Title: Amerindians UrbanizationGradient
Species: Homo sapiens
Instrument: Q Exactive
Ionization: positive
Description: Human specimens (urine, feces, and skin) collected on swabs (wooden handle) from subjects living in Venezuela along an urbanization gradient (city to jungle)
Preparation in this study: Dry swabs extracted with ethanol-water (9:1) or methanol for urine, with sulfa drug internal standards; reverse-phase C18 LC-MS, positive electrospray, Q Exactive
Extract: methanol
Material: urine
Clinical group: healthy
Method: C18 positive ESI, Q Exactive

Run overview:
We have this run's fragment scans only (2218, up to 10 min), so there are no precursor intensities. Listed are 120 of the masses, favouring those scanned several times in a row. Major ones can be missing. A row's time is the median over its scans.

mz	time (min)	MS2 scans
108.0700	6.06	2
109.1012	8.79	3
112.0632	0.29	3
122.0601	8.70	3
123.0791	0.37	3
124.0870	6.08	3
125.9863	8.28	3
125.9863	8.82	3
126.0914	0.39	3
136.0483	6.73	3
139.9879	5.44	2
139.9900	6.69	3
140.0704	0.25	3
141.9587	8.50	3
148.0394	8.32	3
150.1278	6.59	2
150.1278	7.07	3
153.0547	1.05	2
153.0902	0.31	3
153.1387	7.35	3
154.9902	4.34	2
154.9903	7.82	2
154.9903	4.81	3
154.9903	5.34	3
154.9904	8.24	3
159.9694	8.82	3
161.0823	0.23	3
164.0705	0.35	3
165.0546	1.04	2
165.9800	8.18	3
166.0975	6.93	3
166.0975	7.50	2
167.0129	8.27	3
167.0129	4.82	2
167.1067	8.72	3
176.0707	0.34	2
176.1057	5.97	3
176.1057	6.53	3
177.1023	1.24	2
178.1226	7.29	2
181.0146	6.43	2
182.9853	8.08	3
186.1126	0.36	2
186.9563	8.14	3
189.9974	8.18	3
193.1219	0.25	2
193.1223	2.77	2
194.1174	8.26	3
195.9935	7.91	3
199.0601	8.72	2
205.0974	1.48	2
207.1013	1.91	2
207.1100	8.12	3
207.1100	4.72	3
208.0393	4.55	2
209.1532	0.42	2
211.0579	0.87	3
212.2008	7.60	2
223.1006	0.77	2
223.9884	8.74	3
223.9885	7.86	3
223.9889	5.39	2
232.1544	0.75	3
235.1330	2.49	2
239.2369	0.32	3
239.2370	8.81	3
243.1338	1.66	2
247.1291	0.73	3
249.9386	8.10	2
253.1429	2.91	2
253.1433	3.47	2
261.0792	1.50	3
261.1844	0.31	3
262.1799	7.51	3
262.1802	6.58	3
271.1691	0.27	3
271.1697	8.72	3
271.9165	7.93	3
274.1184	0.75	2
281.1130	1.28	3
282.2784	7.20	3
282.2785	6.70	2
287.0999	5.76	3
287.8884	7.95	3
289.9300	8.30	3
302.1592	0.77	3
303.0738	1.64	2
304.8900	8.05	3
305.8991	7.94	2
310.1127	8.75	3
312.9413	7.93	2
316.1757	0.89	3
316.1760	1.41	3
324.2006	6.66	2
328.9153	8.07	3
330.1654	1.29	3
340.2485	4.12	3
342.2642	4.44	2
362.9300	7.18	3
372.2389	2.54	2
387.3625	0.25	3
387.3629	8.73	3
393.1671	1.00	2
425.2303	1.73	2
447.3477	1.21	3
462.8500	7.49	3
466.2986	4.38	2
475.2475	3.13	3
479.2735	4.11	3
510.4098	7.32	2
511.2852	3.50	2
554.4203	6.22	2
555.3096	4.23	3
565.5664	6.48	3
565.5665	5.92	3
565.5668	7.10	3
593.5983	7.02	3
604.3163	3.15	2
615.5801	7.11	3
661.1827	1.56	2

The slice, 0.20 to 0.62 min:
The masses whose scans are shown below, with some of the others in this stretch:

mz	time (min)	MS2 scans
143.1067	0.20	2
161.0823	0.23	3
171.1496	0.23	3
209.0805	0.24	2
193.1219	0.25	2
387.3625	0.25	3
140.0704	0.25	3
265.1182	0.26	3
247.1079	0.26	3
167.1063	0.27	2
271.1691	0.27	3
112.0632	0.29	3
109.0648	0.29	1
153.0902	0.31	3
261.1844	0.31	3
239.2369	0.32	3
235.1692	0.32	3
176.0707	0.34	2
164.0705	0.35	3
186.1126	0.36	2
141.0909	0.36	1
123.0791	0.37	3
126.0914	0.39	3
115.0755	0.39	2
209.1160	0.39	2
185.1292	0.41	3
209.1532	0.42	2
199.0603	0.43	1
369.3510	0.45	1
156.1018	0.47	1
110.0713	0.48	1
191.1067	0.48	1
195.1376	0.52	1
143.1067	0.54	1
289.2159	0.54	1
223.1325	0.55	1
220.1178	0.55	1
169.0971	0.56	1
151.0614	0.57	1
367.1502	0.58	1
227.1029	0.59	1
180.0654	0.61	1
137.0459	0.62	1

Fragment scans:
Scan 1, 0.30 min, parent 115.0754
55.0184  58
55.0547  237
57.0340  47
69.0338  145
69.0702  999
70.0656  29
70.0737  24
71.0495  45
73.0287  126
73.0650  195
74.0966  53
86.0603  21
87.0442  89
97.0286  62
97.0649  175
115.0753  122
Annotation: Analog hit: Mevalolactone | CC1(O)CCOC(=O)C1 | [M+H]+ | delta -15.9949 | -O. Likely C6H10O2, observed as [M+H]+. Suggests one oxygen fewer (a deoxy form). Treat the relationship as a lead only.
Peaks:
55.0547 C4H7+ loss of C2H4O2
69.0338 C4H5O+ loss of C2H6O
69.0702 C5H9+ loss of CH2O2
71.0495 C4H7O+ loss of C2H4O
73.0650 C4H9O+ loss of C2H2O
87.0442 C4H7O2+ loss of C2H4
97.0649 C6H9O+ loss of H2O
115.0753 C6H11O2+ (precursor)

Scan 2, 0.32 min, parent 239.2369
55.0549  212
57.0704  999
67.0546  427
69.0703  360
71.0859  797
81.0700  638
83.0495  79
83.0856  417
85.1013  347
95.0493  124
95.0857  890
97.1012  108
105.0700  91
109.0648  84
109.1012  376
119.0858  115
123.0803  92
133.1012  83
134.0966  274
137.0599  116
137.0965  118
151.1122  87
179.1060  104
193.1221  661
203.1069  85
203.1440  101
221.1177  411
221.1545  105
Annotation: Composition C16H31O+; not identified further. Estimated probability 1.00.
Peaks:
55.0549 C4H7+
57.0704 C4H9+
67.0546 C5H7+
69.0703 C5H9+
71.0859 C5H11+
81.0700 C6H9+
83.0495 C5H7O+
83.0856 C6H11+
85.1013 C6H13+
95.0857 C7H11+
97.1012 C7H13+
109.1012 C8H13+

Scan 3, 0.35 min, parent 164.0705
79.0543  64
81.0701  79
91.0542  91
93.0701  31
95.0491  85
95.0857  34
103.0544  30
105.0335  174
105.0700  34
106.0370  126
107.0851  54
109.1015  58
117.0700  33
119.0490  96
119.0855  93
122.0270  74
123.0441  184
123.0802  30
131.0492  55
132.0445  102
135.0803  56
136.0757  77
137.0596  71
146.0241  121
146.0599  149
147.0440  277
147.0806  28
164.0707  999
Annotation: Composition C9H10NO2+; not identified further. Estimated probability 1.00.
Peaks:
79.0543 C6H7+ loss of C3H3NO2
81.0701 C6H9+ loss of C3HNO2
91.0542 C7H7+ loss of C2H3NO2
93.0701 C7H9+ loss of C2HNO2
95.0491 C6H7O+ loss of C3H3NO
103.0544 C8H7+ loss of CH3NO2
105.0335 C7H5O+ loss of C2H5NO
105.0700 C8H9+ loss of CHNO2
119.0490 C8H7O+ loss of CH3NO
123.0441 C7H7O2+ loss of C2H3N
132.0445 C8H6NO+ loss of CH4O
136.0757 C8H10NO+ loss of CO
137.0596 C8H9O2+ loss of HCN
146.0599 C9H8NO+ loss of H2O
147.0440 C9H7O2+ loss of NH3
164.0707 C9H10NO2+ (precursor)

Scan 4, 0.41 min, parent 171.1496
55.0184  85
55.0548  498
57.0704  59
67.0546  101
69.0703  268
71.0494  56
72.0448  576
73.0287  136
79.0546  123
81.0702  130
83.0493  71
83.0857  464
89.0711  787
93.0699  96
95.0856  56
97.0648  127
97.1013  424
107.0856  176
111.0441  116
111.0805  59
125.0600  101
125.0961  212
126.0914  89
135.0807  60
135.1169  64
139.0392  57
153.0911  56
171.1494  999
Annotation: Ion C9H19N2O+, likely [M+H]+ of C9H18N2O; structure open. Estimated probability 0.90.
Peaks:
55.0184 C3H3O+
55.0548 C4H7+
57.0704 C4H9+
67.0546 C5H7+
69.0703 C5H9+
71.0494 C4H7O+
72.0448 C3H6NO+ loss of C6H13N
79.0546 C6H7+
81.0702 C6H9+ loss of C3H10N2O
83.0493 C5H7O+ loss of C4H12N2
83.0857 C6H11+ loss of C3H8N2O
89.0711 C3H9N2O+ loss of C6H10
93.0699 C7H9+
95.0856 C7H11+ loss of C2H8N2O
97.0648 C6H9O+ loss of C3H10N2
97.1013 C7H13+ loss of C2H6N2O
107.0856 C8H11+
111.0805 C7H11O+ loss of C2H8N2
125.0961 C8H13O+ loss of CH6N2
126.0914 C7H12NO+ loss of C2H7N
171.1494 C9H19N2O+ (precursor)

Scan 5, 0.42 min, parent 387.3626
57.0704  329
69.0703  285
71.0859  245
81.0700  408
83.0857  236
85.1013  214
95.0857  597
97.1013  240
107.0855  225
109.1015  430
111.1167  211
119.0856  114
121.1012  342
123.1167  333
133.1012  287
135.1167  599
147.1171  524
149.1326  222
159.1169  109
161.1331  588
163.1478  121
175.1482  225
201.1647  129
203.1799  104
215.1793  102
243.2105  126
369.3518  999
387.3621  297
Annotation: Ion C27H47O+, likely [M+H]+ of C27H46O; structure open. Estimated probability 0.96.
Ranked candidates for C27H46O [M+H]+:
Cholestan-3-One, CC(C)CCCC(C)C1CCC2C3CCC4CC(=O)CCC4(C)C3CCC12C (17%)
CC(C)CCCC(C)C1CCC2C3CCC4CC(O)CCC45CC35CCC12C (5%)
none of these (78%)
Peaks:
57.0704 C4H9+
69.0703 C5H9+
71.0859 C5H11+
81.0700 C6H9+
83.0857 C6H11+
85.1013 C6H13+
95.0857 C7H11+
97.1013 C7H13+
107.0855 C8H11+
109.1015 C8H13+
111.1167 C8H15+
119.0856 C9H11+
121.1012 C9H13+
123.1167 C9H15+
133.1012 C10H13+
135.1167 C10H15+
147.1171 C11H15+
149.1326 C11H17+
159.1169 C12H15+
161.1331 C12H17+
163.1478 C12H19+
175.1482 C13H19+
201.1647 C15H21+
203.1799 C15H23+
215.1793 C16H23+
243.2105 C18H27+
369.3518 C27H45+ loss of H2O
387.3621 C27H47O+ (precursor)

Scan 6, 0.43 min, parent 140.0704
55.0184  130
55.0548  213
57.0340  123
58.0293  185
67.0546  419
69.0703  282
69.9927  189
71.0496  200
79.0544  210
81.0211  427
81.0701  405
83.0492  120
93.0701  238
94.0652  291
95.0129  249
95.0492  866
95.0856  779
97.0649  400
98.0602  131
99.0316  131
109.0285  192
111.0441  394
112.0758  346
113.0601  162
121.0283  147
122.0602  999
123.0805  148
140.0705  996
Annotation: Composition C7H10NO2+; not identified further. Estimated probability 0.98.
Peaks:
55.0184 C3H3O+ loss of C4H7NO
55.0548 C4H7+ loss of C3H3NO2
57.0340 C3H5O+ loss of C4H5NO
58.0293 C2H4NO+ loss of C5H6O
67.0546 C5H7+ loss of C2H3NO2
69.0703 C5H9+ loss of C2HNO2
69.9927 C2NO2+ loss of C5H10
71.0496 C4H7O+ loss of C3H3NO
79.0544 C6H7+ loss of CH3NO2
81.0211 C4H3NO+•
81.0701 C6H9+ loss of CHNO2
83.0492 C5H7O+ loss of C2H3NO
94.0652 C6H8N+ loss of CH2O2
95.0129 C5H3O2+ loss of C2H7N
95.0492 C6H7O+ loss of CH3NO
97.0649 C6H9O+ loss of HNCO
98.0602 C5H8NO+ loss of C2H2O
109.0285 C6H5O2+ loss of CH5N
111.0441 C6H7O2+ loss of CH3N
112.0758 C6H10NO+ loss of CO
113.0601 C6H9O2+ loss of HCN
122.0602 C7H8NO+ loss of H2O
140.0705 C7H10NO2+ (precursor)

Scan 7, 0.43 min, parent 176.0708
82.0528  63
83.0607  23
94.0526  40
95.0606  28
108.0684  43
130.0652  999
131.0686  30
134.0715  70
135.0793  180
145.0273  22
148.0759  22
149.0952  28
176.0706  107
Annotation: Ion C10H10NO2+, likely [M+H]+ of C10H9NO2; structure open. Estimated probability 1.00. Class: Indoles and derivatives.
Ranked candidates for C10H9NO2 [M+H]+:
Indole-3-acetic acid, O=C(O)Cc1c[nH]c2ccccc12 (44%)
none of these (56%)
Peaks:
130.0652 C9H8N+ loss of CH2O2
176.0706 C10H10NO2+ (precursor)

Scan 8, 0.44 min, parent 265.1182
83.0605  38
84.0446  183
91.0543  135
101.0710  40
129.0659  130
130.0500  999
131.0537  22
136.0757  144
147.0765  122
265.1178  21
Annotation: Putatively Phenylacetylglutamine (C13H16N2O4, [M+H]+): NC(=O)CCC(NC(=O)Cc1ccccc1)C(=O)O Isomers are not excluded.
Peaks:
83.0605 C4H7N2+
84.0446 C4H6NO+
91.0543 C7H7+ benzyl/tropylium
101.0710 C4H9N2O+
129.0659 C5H9N2O2+
130.0500 C5H8NO3+ from *C(CCC(N)=O)C(=O)O
136.0757 C8H10NO+ from *NC(=O)Cc1ccccc1
147.0765 C5H11N2O3+ from *NC(CCC(N)=O)C(=O)O
265.1178 C13H17N2O4+ (precursor)

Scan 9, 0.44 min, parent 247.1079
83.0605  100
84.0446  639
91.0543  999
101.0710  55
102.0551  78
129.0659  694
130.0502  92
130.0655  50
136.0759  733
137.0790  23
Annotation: [M+H]+, C13H14N2O3, c1ccccc1CC(=O)NC1CCC(=O)NC1=O, Antineoplaston A10 [level 2].
Peaks:
83.0605 C4H7N2+
84.0446 C4H6NO+
91.0543 C7H7+ benzyl/tropylium
101.0710 C4H9N2O+
129.0659 C5H9N2O2+ from *NC1CCC(=O)NC1=O
136.0759 C8H10NO+ from *NC(=O)Cc1ccccc1

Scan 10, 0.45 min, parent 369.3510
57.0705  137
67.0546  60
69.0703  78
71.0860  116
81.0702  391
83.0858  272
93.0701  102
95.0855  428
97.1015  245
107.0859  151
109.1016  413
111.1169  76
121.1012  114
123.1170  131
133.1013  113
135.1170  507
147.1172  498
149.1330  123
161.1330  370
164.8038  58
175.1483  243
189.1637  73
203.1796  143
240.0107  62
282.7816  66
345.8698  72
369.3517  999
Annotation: Composition C27H45+; not identified further. Estimated probability 1.00.
Peaks:
57.0705 C4H9+
67.0546 C5H7+
69.0703 C5H9+
71.0860 C5H11+
81.0702 C6H9+
83.0858 C6H11+
93.0701 C7H9+
95.0855 C7H11+
97.1015 C7H13+
107.0859 C8H11+
109.1016 C8H13+
111.1169 C8H15+
121.1012 C9H13+
123.1170 C9H15+
133.1013 C10H13+
135.1170 C10H15+
147.1172 C11H15+
149.1330 C11H17+
161.1330 C12H17+
175.1483 C13H19+
189.1637 C14H21+
203.1796 C15H23+
369.3517 C27H45+ (precursor)

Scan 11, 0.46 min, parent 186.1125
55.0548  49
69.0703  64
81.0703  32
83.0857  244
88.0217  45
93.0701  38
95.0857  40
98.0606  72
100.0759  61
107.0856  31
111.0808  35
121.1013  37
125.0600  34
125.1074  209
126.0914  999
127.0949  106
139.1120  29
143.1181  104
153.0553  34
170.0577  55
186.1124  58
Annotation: Composition C9H16NO3+; not identified further. Estimated probability 0.99.
Peaks:
55.0548 C4H7+
69.0703 C5H9+
83.0857 C6H11+
98.0606 C5H8NO+ loss of C4H8O2
100.0759 C5H10NO+ loss of C4H6O2
126.0914 C7H12NO+ loss of C2H4O2
186.1124 C9H16NO3+ (precursor)

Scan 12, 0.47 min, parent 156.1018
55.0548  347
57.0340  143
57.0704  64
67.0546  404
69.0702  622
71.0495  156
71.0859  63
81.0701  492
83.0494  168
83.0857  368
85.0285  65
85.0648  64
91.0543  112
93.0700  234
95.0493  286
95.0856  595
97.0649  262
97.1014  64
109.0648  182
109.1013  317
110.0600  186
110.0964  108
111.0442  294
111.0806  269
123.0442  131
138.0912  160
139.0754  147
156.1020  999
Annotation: Composition C8H14NO2+; not identified further. Estimated probability 0.99.
Peaks:
55.0548 C4H7+
57.0340 C3H5O+ loss of C5H9NO
57.0704 C4H9+ loss of C4H5NO2
67.0546 C5H7+ loss of C3H7NO2
69.0702 C5H9+ loss of C3H5NO2
71.0495 C4H7O+ loss of C4H7NO
71.0859 C5H11+ loss of C3H3NO2
81.0701 C6H9+ loss of C2H5NO2
83.0494 C5H7O+ loss of C3H7NO
83.0857 C6H11+ loss of C2H3NO2
85.0285 C4H5O2+ loss of C4H9N
85.0648 C5H9O+ loss of C3H5NO
91.0543 C7H7+
93.0700 C7H9+ loss of CH5NO2
95.0493 C6H7O+ loss of C2H7NO
95.0856 C7H11+ loss of CH3NO2
97.0649 C6H9O+ loss of C2H5NO
97.1014 C7H13+ loss of CHNO2
109.0648 C7H9O+ loss of CH5NO
110.0600 C6H8NO+ loss of C2H6O
110.0964 C7H12N+ loss of CH2O2
111.0442 C6H7O2+ loss of C2H7N
111.0806 C7H11O+ loss of CH3NO
138.0912 C8H12NO+ loss of H2O
139.0754 C8H11O2+ loss of NH3
156.1020 C8H14NO2+ (precursor)

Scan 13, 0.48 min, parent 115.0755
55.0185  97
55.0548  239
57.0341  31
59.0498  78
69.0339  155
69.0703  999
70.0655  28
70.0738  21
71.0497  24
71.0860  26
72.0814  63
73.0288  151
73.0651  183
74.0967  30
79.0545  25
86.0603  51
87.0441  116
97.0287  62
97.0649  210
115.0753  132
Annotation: Ion C6H11O2+, likely [M+H]+ of C6H10O2; structure open. Estimated probability 0.98.
Peaks:
55.0185 C3H3O+ loss of C3H8O
55.0548 C4H7+ loss of C2H4O2
59.0498 C3H7O+ loss of C3H4O
69.0339 C4H5O+ loss of C2H6O
69.0703 C5H9+ loss of CH2O2
73.0288 C3H5O2+ loss of C3H6
73.0651 C4H9O+ loss of C2H2O
87.0441 C4H7O2+ loss of C2H4
97.0649 C6H9O+ loss of H2O
115.0753 C6H11O2+ (precursor)

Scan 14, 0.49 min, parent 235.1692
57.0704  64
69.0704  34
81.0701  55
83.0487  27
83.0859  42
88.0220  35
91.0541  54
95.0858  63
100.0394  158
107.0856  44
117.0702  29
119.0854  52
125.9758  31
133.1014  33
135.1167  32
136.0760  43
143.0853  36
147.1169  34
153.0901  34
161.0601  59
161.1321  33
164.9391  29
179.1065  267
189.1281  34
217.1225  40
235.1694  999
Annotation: Composition C15H23O2+; not identified further. Estimated probability 0.99.
Peaks:
57.0704 C4H9+
69.0704 C5H9+
81.0701 C6H9+
83.0487 C5H7O+
83.0859 C6H11+
91.0541 C7H7+
95.0858 C7H11+
107.0856 C8H11+
117.0702 C9H9+
119.0854 C9H11+
133.1014 C10H13+
135.1167 C10H15+
147.1169 C11H15+ loss of C4H8O2
161.1321 C12H17+ loss of C3H6O2
179.1065 C11H15O2+ loss of C4H8
189.1281 C13H17O+ loss of C2H6O
235.1694 C15H23O2+ (precursor)

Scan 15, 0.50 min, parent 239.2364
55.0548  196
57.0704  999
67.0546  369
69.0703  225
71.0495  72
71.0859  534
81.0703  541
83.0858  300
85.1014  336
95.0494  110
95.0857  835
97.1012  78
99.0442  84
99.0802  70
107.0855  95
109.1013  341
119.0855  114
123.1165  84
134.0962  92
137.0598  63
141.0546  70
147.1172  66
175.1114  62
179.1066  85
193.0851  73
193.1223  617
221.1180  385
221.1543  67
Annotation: Composition C16H31O+; not identified further. Estimated probability 1.00.
Peaks:
55.0548 C4H7+
57.0704 C4H9+
67.0546 C5H7+
69.0703 C5H9+
71.0495 C4H7O+
71.0859 C5H11+
81.0703 C6H9+
83.0858 C6H11+
85.1014 C6H13+
95.0857 C7H11+
97.1012 C7H13+
99.0802 C6H11O+
107.0855 C8H11+
109.1013 C8H13+
123.1165 C9H15+

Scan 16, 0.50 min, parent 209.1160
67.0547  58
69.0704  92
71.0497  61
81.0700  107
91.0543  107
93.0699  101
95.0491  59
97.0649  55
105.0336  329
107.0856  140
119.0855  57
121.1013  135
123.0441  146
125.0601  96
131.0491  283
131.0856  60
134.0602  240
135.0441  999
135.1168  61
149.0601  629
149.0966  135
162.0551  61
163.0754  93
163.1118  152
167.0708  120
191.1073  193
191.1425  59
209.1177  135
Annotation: Composition C12H17O3+; not identified further. Estimated probability 0.92.
Peaks:
67.0547 C5H7+
69.0704 C5H9+
71.0497 C4H7O+
81.0700 C6H9+
91.0543 C7H7+
93.0699 C7H9+
95.0491 C6H7O+
97.0649 C6H9O+
105.0336 C7H5O+
107.0856 C8H11+
119.0855 C9H11+ loss of C3H6O3
121.1013 C9H13+ loss of C3H4O3
123.0441 C7H7O2+ loss of C5H10O
125.0601 C7H9O2+ loss of C5H8O
131.0491 C9H7O+
131.0856 C10H11+ loss of C2H6O3
135.0441 C8H7O2+ loss of C4H10O
135.1168 C10H15+ loss of C2H2O3
149.0601 C9H9O2+ loss of C3H8O
149.0966 C10H13O+ loss of C2H4O2
163.0754 C10H11O2+ loss of C2H6O
163.1118 C11H15O+ loss of CH2O2
167.0708 C9H11O3+ loss of C3H6
191.1073 C12H15O2+ loss of H2O
209.1177 C12H17O3+ (precursor)

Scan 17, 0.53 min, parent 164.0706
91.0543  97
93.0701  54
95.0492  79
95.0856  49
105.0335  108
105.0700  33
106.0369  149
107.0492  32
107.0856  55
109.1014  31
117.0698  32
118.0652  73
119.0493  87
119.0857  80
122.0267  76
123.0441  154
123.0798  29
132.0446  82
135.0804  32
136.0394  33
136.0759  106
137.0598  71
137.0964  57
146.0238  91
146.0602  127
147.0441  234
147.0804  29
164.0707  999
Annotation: Composition C9H10NO2+; not identified further. Estimated probability 1.00.
Peaks:
91.0543 C7H7+ loss of C2H3NO2
93.0701 C7H9+ loss of C2HNO2
95.0492 C6H7O+ loss of C3H3NO
105.0335 C7H5O+ loss of C2H5NO
105.0700 C8H9+ loss of CHNO2
107.0492 C7H7O+ loss of C2H3NO
118.0652 C8H8N+ loss of CH2O2
119.0493 C8H7O+ loss of CH3NO
123.0441 C7H7O2+ loss of C2H3N
132.0446 C8H6NO+ loss of CH4O
136.0394 C7H6NO2+ loss of C2H4
136.0759 C8H10NO+ loss of CO
137.0598 C8H9O2+ loss of HCN
146.0602 C9H8NO+ loss of H2O
147.0441 C9H7O2+ loss of NH3
164.0707 C9H10NO2+ (precursor)

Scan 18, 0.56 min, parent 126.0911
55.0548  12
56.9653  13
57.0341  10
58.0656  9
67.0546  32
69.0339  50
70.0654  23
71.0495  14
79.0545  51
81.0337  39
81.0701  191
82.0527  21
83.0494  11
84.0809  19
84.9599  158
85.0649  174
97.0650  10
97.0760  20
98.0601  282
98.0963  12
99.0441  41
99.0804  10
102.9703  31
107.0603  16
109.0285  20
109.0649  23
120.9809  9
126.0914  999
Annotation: Composition C7H12NO+; not identified further. Estimated probability 0.94.
Peaks:
55.0548 C4H7+ loss of C3H5NO
67.0546 C5H7+ loss of C2H5NO
69.0339 C4H5O+ loss of C3H7N
70.0654 C4H8N+ loss of C3H4O
71.0495 C4H7O+ loss of C3H5N
79.0545 C6H7+ loss of CH5NO
81.0337 C5H5O+ loss of C2H7N
81.0701 C6H9+ loss of CH3NO
84.0809 C5H10N+ loss of C2H2O
85.0649 C5H9O+ loss of C2H3N
98.0601 C5H8NO+ loss of C2H4
98.0963 C6H12N+ loss of CO
109.0649 C7H9O+ loss of NH3
126.0914 C7H12NO+ (precursor)

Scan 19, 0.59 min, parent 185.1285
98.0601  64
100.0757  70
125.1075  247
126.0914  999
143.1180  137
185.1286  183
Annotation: Composition C9H17N2O2+; not identified further. Estimated probability 1.00.
Peaks:
98.0601 C5H8NO+ loss of C4H9NO
100.0757 C5H10NO+ loss of C4H7NO
125.1075 C7H13N2+ loss of C2H4O2
126.0914 C7H12NO+ loss of C2H5NO
143.1180 C7H15N2O+ loss of C2H2O
185.1286 C9H17N2O2+ (precursor)

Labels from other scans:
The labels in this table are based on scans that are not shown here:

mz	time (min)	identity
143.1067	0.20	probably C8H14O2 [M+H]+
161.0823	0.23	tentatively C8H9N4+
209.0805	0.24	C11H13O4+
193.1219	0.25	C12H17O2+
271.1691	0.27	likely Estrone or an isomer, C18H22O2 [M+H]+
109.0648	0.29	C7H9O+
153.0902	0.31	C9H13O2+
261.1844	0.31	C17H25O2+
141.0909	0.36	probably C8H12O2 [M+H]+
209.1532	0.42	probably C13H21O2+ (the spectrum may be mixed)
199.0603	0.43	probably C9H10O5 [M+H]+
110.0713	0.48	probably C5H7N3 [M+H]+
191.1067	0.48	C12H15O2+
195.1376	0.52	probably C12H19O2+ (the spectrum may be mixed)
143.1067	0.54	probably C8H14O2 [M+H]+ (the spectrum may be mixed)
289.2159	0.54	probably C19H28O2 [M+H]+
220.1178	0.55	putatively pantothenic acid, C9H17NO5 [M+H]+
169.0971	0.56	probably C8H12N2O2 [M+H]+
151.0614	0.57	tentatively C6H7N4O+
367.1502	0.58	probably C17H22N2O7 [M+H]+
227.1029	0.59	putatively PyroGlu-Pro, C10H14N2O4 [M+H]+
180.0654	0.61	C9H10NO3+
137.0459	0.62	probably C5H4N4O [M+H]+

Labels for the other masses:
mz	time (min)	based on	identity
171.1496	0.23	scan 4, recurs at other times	probably C9H18N2O [M+H]+ (perhaps background, or a peak's tail)
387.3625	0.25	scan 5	probably C27H46O [M+H]+
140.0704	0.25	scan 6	C7H10NO2+
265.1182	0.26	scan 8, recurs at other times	putatively Phenylacetylglutamine, C13H16N2O4 [M+H]+ (perhaps background, or a peak's tail)
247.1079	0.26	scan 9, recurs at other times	putatively Antineoplaston A10, C13H14N2O3 [M+H]+ (perhaps background, or a peak's tail)
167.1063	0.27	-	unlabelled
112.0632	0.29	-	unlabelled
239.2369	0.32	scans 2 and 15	C16H31O+
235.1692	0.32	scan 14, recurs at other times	C15H23O2+ (perhaps background, or a peak's tail)
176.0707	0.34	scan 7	probably C10H9NO2 [M+H]+
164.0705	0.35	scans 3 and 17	C9H10NO2+
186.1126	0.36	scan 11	C9H16NO3+
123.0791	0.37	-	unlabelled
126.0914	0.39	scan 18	C7H12NO+
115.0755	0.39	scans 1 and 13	probably C6H10O2 [M+H]+
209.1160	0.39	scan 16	C12H17O3+
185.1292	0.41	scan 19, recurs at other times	C9H17N2O2+ (perhaps background, or a peak's tail)
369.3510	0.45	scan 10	C27H45+
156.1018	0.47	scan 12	C8H14NO2+
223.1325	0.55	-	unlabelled